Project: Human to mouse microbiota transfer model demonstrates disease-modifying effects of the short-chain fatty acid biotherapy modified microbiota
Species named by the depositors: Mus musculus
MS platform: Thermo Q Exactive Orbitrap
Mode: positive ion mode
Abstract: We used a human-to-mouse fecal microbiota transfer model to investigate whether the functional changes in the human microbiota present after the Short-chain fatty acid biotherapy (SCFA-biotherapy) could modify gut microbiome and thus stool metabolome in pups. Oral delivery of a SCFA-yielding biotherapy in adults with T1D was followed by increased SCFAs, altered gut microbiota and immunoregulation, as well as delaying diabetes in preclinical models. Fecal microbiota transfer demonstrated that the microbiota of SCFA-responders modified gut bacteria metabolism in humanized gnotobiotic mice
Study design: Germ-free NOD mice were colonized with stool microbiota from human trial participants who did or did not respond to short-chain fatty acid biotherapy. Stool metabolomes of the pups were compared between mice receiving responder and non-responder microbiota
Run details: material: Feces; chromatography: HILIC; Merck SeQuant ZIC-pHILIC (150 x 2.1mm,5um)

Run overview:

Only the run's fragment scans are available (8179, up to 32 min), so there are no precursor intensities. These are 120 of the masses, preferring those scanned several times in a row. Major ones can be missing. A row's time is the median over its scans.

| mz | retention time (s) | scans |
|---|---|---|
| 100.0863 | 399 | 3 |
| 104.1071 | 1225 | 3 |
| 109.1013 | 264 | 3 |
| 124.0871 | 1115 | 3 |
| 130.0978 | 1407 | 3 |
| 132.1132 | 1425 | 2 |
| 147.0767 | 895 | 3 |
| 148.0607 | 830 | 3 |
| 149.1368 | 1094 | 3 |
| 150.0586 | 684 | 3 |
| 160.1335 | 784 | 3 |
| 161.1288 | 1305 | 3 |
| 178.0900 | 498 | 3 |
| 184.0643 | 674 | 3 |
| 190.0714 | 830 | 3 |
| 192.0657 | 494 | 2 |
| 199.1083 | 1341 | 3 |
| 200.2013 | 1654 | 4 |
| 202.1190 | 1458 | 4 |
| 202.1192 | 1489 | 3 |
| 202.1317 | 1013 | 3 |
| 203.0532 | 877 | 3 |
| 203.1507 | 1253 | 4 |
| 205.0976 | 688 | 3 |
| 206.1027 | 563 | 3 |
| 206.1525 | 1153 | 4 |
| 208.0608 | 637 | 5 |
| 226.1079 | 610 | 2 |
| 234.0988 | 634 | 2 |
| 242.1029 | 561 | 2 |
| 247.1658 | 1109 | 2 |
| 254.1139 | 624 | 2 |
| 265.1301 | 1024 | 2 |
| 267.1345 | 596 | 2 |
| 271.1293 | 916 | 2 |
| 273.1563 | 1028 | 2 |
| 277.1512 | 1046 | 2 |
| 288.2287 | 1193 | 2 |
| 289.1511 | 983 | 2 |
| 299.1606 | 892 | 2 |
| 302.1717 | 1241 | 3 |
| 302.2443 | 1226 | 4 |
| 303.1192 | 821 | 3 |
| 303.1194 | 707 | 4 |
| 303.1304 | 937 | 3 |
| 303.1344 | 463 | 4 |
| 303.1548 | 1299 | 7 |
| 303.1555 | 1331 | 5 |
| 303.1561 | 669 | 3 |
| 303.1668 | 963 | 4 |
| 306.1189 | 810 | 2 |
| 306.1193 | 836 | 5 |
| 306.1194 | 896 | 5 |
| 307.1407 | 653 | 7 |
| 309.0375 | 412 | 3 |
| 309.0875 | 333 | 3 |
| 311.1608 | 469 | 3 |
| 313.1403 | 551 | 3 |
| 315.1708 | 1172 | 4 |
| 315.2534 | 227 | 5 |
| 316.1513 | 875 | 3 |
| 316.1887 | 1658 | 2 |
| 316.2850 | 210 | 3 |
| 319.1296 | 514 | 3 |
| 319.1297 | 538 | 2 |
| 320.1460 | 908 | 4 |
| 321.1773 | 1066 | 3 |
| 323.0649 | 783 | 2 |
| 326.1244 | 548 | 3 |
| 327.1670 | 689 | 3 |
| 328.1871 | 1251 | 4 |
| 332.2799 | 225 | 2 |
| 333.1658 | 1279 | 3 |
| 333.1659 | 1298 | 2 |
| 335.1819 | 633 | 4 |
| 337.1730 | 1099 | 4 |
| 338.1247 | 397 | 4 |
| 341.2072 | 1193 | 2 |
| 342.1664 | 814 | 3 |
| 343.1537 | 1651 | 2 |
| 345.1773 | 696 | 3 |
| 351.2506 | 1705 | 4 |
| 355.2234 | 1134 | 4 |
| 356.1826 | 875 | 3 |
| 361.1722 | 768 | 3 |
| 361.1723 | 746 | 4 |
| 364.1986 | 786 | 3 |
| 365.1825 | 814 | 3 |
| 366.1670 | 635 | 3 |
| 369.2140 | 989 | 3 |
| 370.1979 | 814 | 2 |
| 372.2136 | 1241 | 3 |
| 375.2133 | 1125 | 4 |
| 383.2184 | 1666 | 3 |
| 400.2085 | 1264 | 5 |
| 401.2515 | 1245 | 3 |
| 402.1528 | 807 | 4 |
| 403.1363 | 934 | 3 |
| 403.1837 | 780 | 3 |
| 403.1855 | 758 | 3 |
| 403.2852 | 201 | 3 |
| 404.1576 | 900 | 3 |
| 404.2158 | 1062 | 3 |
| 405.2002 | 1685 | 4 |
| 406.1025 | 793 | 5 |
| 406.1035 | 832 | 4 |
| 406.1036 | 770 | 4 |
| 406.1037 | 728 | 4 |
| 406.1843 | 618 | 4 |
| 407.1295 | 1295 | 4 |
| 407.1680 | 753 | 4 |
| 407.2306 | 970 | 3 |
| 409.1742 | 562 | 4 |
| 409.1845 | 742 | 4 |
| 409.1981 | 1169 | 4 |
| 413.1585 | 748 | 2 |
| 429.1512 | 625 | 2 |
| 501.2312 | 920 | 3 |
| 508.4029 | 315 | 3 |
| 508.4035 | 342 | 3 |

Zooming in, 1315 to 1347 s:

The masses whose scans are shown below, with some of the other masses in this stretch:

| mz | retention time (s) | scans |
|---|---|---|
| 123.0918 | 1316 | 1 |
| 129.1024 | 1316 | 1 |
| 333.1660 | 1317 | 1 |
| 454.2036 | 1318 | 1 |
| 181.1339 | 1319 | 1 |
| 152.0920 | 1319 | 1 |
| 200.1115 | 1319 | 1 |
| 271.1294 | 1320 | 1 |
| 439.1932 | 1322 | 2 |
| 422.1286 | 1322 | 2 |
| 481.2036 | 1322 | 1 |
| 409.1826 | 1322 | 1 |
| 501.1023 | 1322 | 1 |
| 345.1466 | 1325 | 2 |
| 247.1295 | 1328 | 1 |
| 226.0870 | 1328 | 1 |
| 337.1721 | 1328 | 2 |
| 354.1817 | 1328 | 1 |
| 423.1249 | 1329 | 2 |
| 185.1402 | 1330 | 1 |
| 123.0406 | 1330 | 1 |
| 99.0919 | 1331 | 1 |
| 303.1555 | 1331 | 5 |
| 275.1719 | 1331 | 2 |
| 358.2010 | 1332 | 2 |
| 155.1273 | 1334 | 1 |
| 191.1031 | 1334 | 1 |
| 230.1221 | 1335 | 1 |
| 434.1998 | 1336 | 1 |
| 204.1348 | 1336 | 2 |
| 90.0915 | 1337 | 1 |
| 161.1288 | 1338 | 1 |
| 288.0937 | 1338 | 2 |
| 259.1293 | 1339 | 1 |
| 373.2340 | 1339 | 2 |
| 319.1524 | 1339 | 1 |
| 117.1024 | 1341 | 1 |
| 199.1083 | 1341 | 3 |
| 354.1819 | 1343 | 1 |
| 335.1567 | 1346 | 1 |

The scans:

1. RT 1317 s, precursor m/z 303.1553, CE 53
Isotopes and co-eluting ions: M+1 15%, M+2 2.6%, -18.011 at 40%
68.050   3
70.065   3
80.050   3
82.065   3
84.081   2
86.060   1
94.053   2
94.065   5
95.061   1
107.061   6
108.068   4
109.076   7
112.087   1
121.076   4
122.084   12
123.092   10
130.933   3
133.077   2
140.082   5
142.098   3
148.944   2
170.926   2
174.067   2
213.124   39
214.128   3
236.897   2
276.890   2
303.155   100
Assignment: Tentative composition C13H23N2O6+.
Peaks: m/z 303.155 C13H23N2O6+ (precursor); m/z 213.124 C10H17N2O3+ (C3H6O3 lost); m/z 133.077 C8H9N2+; m/z 123.092 C7H11N2+; m/z 122.084 C7H10N2+•; m/z 121.076 C7H9N2+; m/z 109.076 C6H9N2+; m/z 108.068 C6H8N2+•; m/z 107.061 C6H7N2+; m/z 94.065 C6H8N+; m/z 84.081 C5H10N+; m/z 82.065 C5H8N+; m/z 80.050 C5H6N+; m/z 70.065 C4H8N+; m/z 68.050 C4H6N+
Structure candidates for C13H22N2O6 [M+H]+, most likely first: CC(c1cnc(CC(O)C(O)CO)cn1)C(O)C(O)CO (21%); CC(C(O)CO)C(O)c1cnc(CC(O)C(O)CO)cn1 (7%); CC(Cc1cnc(C(O)C(O)C(O)CO)cn1)C(O)CO (6%); none of these (66%)

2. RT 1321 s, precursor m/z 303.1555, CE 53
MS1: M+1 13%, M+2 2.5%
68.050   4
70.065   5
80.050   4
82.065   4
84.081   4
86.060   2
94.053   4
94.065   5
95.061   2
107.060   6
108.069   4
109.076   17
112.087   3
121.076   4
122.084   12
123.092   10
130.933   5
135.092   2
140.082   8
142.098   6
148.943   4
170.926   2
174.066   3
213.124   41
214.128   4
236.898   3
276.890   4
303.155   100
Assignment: Tentatively Mycosporine glutaminol, COC1=C(NC(CO)CCC(N)=O)CC(O)(CO)CC1=O or a related isomer (C13H22N2O6, [M+H]+). This spectrum alone may not be enough to confirm it.
Peaks: m/z 303.155 C13H23N2O6+ (precursor); m/z 213.124 C10H17N2O3+ (C3H6O3 lost); m/z 135.092 C8H11N2+; m/z 123.092 C7H11N2+; m/z 122.084 C7H10N2+•; m/z 121.076 C7H9N2+; m/z 109.076 C6H9N2+; m/z 107.060 C6H7N2+; m/z 95.061 C5H7N2+; m/z 94.065 C6H8N+; m/z 94.053 C5H6N2+•; m/z 86.060 C4H8NO+; m/z 84.081 C5H10N+; m/z 82.065 C5H8N+; m/z 80.050 C5H6N+; m/z 70.065 C4H8N+; m/z 68.050 C4H6N+
Structure candidates for C13H22N2O6 [M+H]+, most likely first: Mycosporine glutaminol, COC1=C(NC(CO)CCC(N)=O)CC(O)(CO)CC1=O (45%); Mycosporine-ornithine, COC1=C(NCCCC(N)C(=O)O)CC(O)(CO)CC1=O (5%); none of these (50%)

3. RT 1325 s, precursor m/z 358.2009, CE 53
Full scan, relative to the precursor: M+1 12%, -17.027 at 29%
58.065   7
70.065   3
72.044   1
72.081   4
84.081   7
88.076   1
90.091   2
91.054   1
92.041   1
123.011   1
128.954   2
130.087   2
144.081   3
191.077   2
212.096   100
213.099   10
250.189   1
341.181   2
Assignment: Fragments with one fitting formula: 84.081 C5H10N+, 58.065 C3H8N+.

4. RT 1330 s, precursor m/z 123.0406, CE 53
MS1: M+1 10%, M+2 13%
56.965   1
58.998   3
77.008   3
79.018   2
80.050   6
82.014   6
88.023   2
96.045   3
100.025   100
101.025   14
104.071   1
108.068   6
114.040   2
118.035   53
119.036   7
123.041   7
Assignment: Reads as magnesium adduct ion (MgC4H7N2O+).

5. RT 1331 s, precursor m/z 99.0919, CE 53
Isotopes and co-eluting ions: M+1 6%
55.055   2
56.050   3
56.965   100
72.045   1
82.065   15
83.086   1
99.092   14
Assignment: Tentative composition C5H11N2+. This spectrum alone may not be enough to confirm it. Some main peaks are unassigned, so the spectrum may be mixed.

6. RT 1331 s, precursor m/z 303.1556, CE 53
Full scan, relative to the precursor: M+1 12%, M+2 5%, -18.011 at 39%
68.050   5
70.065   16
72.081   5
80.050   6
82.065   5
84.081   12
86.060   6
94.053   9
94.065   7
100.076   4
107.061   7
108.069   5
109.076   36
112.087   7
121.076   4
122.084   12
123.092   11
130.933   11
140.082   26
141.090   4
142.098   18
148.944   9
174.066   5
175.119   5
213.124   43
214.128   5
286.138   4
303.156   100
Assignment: Tentative composition C13H23N2O6+. This ion alone may not settle the call.
Peaks: m/z 303.156 C13H23N2O6+ (precursor); m/z 213.124 C10H17N2O3+ (C3H6O3 lost); m/z 141.090 C8H13O2+; m/z 123.092 C7H11N2+; m/z 122.084 C7H10N2+•; m/z 121.076 C7H9N2+; m/z 109.076 C6H9N2+; m/z 108.069 C6H8N2+•; m/z 107.061 C6H7N2+; m/z 100.076 C5H10NO+; m/z 94.065 C6H8N+; m/z 94.053 C5H6N2+•; m/z 86.060 C4H8NO+; m/z 84.081 C5H10N+; m/z 82.065 C5H8N+; m/z 80.050 C5H6N+; m/z 72.081 C4H10N+; m/z 70.065 C4H8N+; m/z 68.050 C4H6N+

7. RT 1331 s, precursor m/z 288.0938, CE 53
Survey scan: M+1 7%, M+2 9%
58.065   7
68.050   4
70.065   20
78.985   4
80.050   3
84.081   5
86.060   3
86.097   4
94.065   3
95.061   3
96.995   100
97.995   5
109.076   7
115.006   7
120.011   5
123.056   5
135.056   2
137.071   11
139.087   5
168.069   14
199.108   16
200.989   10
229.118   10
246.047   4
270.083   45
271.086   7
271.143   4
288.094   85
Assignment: Tentative composition C9H22NO5S2+.
Peaks: m/z 288.094 C9H22NO5S2+ (precursor); m/z 270.083 C9H20NO4S2+ (H2O lost); m/z 200.989 C4H9O5S2+ (C5H13N lost); m/z 168.069 C5H14NO3S+; m/z 120.011 C3H6NO2S+; m/z 96.995 CH5O3S+; m/z 86.097 C5H12N+; m/z 84.081 C5H10N+; m/z 70.065 C4H8N+; m/z 68.050 C4H6N+; m/z 58.065 C3H8N+

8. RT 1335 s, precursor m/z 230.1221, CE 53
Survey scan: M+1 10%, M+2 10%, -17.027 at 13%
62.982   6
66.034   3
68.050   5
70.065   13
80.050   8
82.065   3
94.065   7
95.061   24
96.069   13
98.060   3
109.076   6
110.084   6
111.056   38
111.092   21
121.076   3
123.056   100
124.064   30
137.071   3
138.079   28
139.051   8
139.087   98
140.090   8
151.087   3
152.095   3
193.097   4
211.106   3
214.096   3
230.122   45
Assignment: Ion C10H17N2O4+, likely [M+H]+ of C10H16N2O4; structure open. The selected precursor is its M+1 isotope peak.

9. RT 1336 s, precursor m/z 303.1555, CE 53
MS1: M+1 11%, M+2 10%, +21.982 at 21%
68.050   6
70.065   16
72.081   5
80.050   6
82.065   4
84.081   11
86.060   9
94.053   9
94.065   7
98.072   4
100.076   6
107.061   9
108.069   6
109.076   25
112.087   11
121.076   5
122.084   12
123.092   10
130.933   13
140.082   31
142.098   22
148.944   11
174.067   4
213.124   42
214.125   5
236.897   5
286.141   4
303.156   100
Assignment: Tentatively Mycosporine glutaminol, COC1=C(NC(CO)CCC(N)=O)CC(O)(CO)CC1=O or a related isomer (C13H22N2O6, [M+H]+). This spectrum alone may not be enough to confirm it.
Peaks: m/z 303.156 C13H23N2O6+ (precursor); m/z 213.124 C10H17N2O3+ (C3H6O3 lost); m/z 123.092 C7H11N2+; m/z 122.084 C7H10N2+•; m/z 121.076 C7H9N2+; m/z 109.076 C6H9N2+; m/z 108.069 C6H8N2+•; m/z 107.061 C6H7N2+; m/z 100.076 C5H10NO+; m/z 94.065 C6H8N+; m/z 94.053 C5H6N2+•; m/z 86.060 C4H8NO+; m/z 84.081 C5H10N+; m/z 82.065 C5H8N+; m/z 80.050 C5H6N+; m/z 72.081 C4H10N+; m/z 70.065 C4H8N+; m/z 68.050 C4H6N+
Structure candidates for C13H22N2O6 [M+H]+, most likely first: Mycosporine glutaminol, COC1=C(NC(CO)CCC(N)=O)CC(O)(CO)CC1=O (45%); Mycosporine-ornithine, COC1=C(NCCCC(N)C(=O)O)CC(O)(CO)CC1=O (5%); none of these (50%)

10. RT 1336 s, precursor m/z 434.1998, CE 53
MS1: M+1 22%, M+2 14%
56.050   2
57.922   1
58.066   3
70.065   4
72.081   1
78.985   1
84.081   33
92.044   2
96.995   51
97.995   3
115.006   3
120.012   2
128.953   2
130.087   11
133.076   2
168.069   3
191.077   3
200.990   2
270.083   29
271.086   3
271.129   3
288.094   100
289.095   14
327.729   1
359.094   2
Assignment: Fragments with one fitting formula: 130.087 C6H12NO2+, 84.081 C5H10N+. Commonly read as 84.081 (lysine or pipecolate immonium), though other structures fit.

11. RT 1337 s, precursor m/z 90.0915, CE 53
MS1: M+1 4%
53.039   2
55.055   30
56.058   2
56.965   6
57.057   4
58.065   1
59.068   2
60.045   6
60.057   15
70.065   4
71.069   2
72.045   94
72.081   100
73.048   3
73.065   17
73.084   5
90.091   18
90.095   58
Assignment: Losses from the precursor: NH3 to 73.065, H2O to 72.081, H2O + NH3 to 55.055. Fragments with one fitting formula: 73.065 C4H9O+, 72.081 C4H10N+, 60.045 C2H6NO+.

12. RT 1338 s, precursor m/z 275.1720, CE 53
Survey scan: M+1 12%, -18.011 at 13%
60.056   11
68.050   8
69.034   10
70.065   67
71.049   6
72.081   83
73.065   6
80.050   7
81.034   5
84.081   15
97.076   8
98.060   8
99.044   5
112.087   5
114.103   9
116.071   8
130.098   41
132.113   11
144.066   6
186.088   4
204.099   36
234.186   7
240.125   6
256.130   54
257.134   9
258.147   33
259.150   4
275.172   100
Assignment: Ion C11H23N4O4+, likely [M+H]+ of C11H22N4O4; structure open.
Peaks: m/z 275.172 C11H23N4O4+ (precursor); m/z 204.099 C7H14N3O4+ (C4H9N lost); m/z 186.088 C7H12N3O3+ (C4H11NO lost); m/z 144.066 C6H10NO3+; m/z 132.113 C5H14N3O+; m/z 130.098 C5H12N3O+; m/z 116.071 C5H10NO2+; m/z 114.103 C5H12N3+; m/z 112.087 C5H10N3+; m/z 99.044 C5H7O2+; m/z 98.060 C5H8NO+; m/z 97.076 C5H9N2+; m/z 84.081 C5H10N+; m/z 81.034 C5H5O+; m/z 80.050 C5H6N+; m/z 73.065 C4H9O+; m/z 72.081 C4H10N+; m/z 71.049 C4H7O+; m/z 70.065 C4H8N+; m/z 69.034 C4H5O+; m/z 68.050 C4H6N+

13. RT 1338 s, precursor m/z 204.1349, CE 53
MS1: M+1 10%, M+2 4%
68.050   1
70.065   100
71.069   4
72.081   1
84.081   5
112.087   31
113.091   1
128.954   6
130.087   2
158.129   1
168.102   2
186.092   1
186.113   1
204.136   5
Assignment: Tentative composition C8H18N3O3+.
Peaks: m/z 204.136 C8H18N3O3+ (precursor); m/z 112.087 C5H10N3+ (C3H8O3 lost); m/z 84.081 C5H10N+; m/z 70.065 C4H8N+

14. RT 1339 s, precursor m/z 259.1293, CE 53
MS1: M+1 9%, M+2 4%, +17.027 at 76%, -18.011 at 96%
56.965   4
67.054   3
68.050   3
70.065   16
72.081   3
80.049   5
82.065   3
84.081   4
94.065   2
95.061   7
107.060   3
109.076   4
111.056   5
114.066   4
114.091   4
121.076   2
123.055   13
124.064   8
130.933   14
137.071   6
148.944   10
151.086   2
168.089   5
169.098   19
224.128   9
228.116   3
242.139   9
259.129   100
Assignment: Ion C11H19N2O5+, likely [M+H]+ of C11H18N2O5; structure open.
Peaks: m/z 259.129 C11H19N2O5+ (precursor); m/z 169.098 C8H13N2O2+ (C3H6O3 lost); m/z 168.089 C8H12N2O2+•; m/z 151.086 C8H11N2O+; m/z 137.071 C7H9N2O+; m/z 124.064 C6H8N2O+•; m/z 123.055 C6H7N2O+; m/z 121.076 C7H9N2+; m/z 114.091 C6H12NO+; m/z 111.056 C5H7N2O+; m/z 109.076 C6H9N2+; m/z 107.060 C6H7N2+; m/z 95.061 C5H7N2+; m/z 94.065 C6H8N+; m/z 84.081 C5H10N+; m/z 82.065 C5H8N+; m/z 80.049 C5H6N+; m/z 72.081 C4H10N+; m/z 70.065 C4H8N+; m/z 68.050 C4H6N+; m/z 67.054 C5H7+

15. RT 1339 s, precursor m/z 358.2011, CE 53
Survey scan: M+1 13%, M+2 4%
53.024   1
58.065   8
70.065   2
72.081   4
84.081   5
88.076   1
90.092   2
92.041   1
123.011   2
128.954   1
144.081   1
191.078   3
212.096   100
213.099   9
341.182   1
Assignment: Fragments with one fitting formula: 58.065 C3H8N+.

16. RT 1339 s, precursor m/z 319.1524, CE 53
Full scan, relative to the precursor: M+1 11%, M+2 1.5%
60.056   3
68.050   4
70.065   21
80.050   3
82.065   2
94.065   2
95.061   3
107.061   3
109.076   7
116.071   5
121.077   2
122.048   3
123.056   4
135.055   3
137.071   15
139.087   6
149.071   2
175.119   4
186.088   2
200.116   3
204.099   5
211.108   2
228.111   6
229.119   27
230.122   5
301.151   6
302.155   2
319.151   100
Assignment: Fragments with one fitting formula: 139.087 C7H11N2O+, 137.071 C7H9N2O+, 123.056 C6H7N2O+, 121.077 C7H9N2+, 116.071 C5H10NO2+, 109.076 C6H9N2+, 107.061 C6H7N2+, 95.061 C5H7N2+, 94.065 C6H8N+, 82.065 C5H8N+, 80.050 C5H6N+, 70.065 C4H8N+, 68.050 C4H6N+. Commonly read as 70.065 (proline immonium), though other structures fit.

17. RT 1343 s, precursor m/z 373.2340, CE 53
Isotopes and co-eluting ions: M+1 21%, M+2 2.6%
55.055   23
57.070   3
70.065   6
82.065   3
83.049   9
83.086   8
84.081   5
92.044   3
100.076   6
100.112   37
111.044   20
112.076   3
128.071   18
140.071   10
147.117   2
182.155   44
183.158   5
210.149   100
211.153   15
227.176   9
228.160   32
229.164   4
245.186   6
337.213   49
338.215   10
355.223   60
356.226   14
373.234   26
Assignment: Ion C18H33N2O6+, likely [M+H]+ of C18H32N2O6; structure open.
Peaks: m/z 373.234 C18H33N2O6+ (precursor); m/z 355.223 C18H31N2O5+ (H2O lost); m/z 337.213 C18H29N2O4+ (2 H2O lost); m/z 245.186 C12H25N2O3+; m/z 228.160 C12H22NO3+; m/z 227.176 C12H23N2O2+; m/z 210.149 C12H20NO2+; m/z 182.155 C11H20NO+; m/z 140.071 C7H10NO2+; m/z 128.071 C6H10NO2+; m/z 111.044 C6H7O2+; m/z 100.112 C6H14N+; m/z 100.076 C5H10NO+; m/z 84.081 C5H10N+; m/z 83.086 C6H11+; m/z 83.049 C5H7O+; m/z 70.065 C4H8N+; m/z 55.055 C4H7+
Structure candidates for C18H32N2O6 [M+H]+, most likely first: O=C(O)CCCCC(=O)NCCCCCCNC(=O)CCCCC(=O)O (62%); none of these (38%)

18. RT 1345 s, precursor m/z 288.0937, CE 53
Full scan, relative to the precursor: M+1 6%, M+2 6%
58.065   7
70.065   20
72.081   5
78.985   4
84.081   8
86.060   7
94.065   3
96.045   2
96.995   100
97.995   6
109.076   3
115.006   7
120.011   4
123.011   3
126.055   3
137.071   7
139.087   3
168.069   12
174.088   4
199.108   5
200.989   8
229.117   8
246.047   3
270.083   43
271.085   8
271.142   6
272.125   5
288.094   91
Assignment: Tentative composition C9H22NO5S2+.
Peaks: m/z 288.094 C9H22NO5S2+ (precursor); m/z 270.083 C9H20NO4S2+ (H2O lost); m/z 200.989 C4H9O5S2+ (C5H13N lost); m/z 168.069 C5H14NO3S+; m/z 120.011 C3H6NO2S+; m/z 96.995 CH5O3S+; m/z 86.060 C4H8NO+; m/z 84.081 C5H10N+; m/z 78.985 CH3O2S+; m/z 72.081 C4H10N+; m/z 70.065 C4H8N+; m/z 58.065 C3H8N+

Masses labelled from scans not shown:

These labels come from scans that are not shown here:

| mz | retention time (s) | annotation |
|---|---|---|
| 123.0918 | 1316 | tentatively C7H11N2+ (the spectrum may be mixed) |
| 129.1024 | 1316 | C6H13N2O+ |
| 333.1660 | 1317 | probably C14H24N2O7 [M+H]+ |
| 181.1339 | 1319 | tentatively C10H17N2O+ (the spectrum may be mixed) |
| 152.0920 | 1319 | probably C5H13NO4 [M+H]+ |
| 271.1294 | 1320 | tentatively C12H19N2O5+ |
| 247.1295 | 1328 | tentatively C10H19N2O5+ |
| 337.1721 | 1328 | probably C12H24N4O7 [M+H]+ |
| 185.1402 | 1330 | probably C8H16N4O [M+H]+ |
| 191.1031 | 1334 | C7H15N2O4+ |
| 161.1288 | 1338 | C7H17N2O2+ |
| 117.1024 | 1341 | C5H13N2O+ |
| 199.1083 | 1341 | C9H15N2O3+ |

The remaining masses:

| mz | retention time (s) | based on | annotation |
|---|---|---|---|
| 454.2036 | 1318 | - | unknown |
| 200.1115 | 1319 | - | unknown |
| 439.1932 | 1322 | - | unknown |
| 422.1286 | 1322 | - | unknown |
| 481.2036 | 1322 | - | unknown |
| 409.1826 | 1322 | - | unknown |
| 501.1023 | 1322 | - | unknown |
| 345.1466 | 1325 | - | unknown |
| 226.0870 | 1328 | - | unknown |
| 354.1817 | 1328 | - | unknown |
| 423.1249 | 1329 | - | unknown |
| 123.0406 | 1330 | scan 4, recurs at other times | probably a magnesium adduct ion (perhaps background, or a peak's tail) |
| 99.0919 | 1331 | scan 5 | tentatively C5H11N2+ (the spectrum may be mixed) |
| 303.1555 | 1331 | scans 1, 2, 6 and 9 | tentatively Mycosporine glutaminol or an isomer, C13H22N2O6 [M+H]+ |
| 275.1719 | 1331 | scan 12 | probably C11H22N4O4 [M+H]+ |
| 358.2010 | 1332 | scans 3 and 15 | unknown |
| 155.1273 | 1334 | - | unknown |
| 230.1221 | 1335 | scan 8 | perhaps an isotope peak of C10H17N2O4+ |
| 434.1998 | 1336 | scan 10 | unknown |
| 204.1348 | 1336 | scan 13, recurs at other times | tentatively C8H18N3O3+ (perhaps background, or a peak's tail) |
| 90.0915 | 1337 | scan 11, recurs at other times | unknown (perhaps background, or a peak's tail) |
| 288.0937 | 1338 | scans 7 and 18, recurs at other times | tentatively C9H22NO5S2+ (perhaps background, or a peak's tail) |
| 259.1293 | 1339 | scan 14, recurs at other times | probably C11H18N2O5 [M+H]+ (perhaps background, or a peak's tail) |
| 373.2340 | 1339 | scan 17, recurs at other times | probably C18H32N2O6 [M+H]+ (perhaps background, or a peak's tail) |
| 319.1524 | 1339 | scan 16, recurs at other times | unknown (perhaps background, or a peak's tail) |
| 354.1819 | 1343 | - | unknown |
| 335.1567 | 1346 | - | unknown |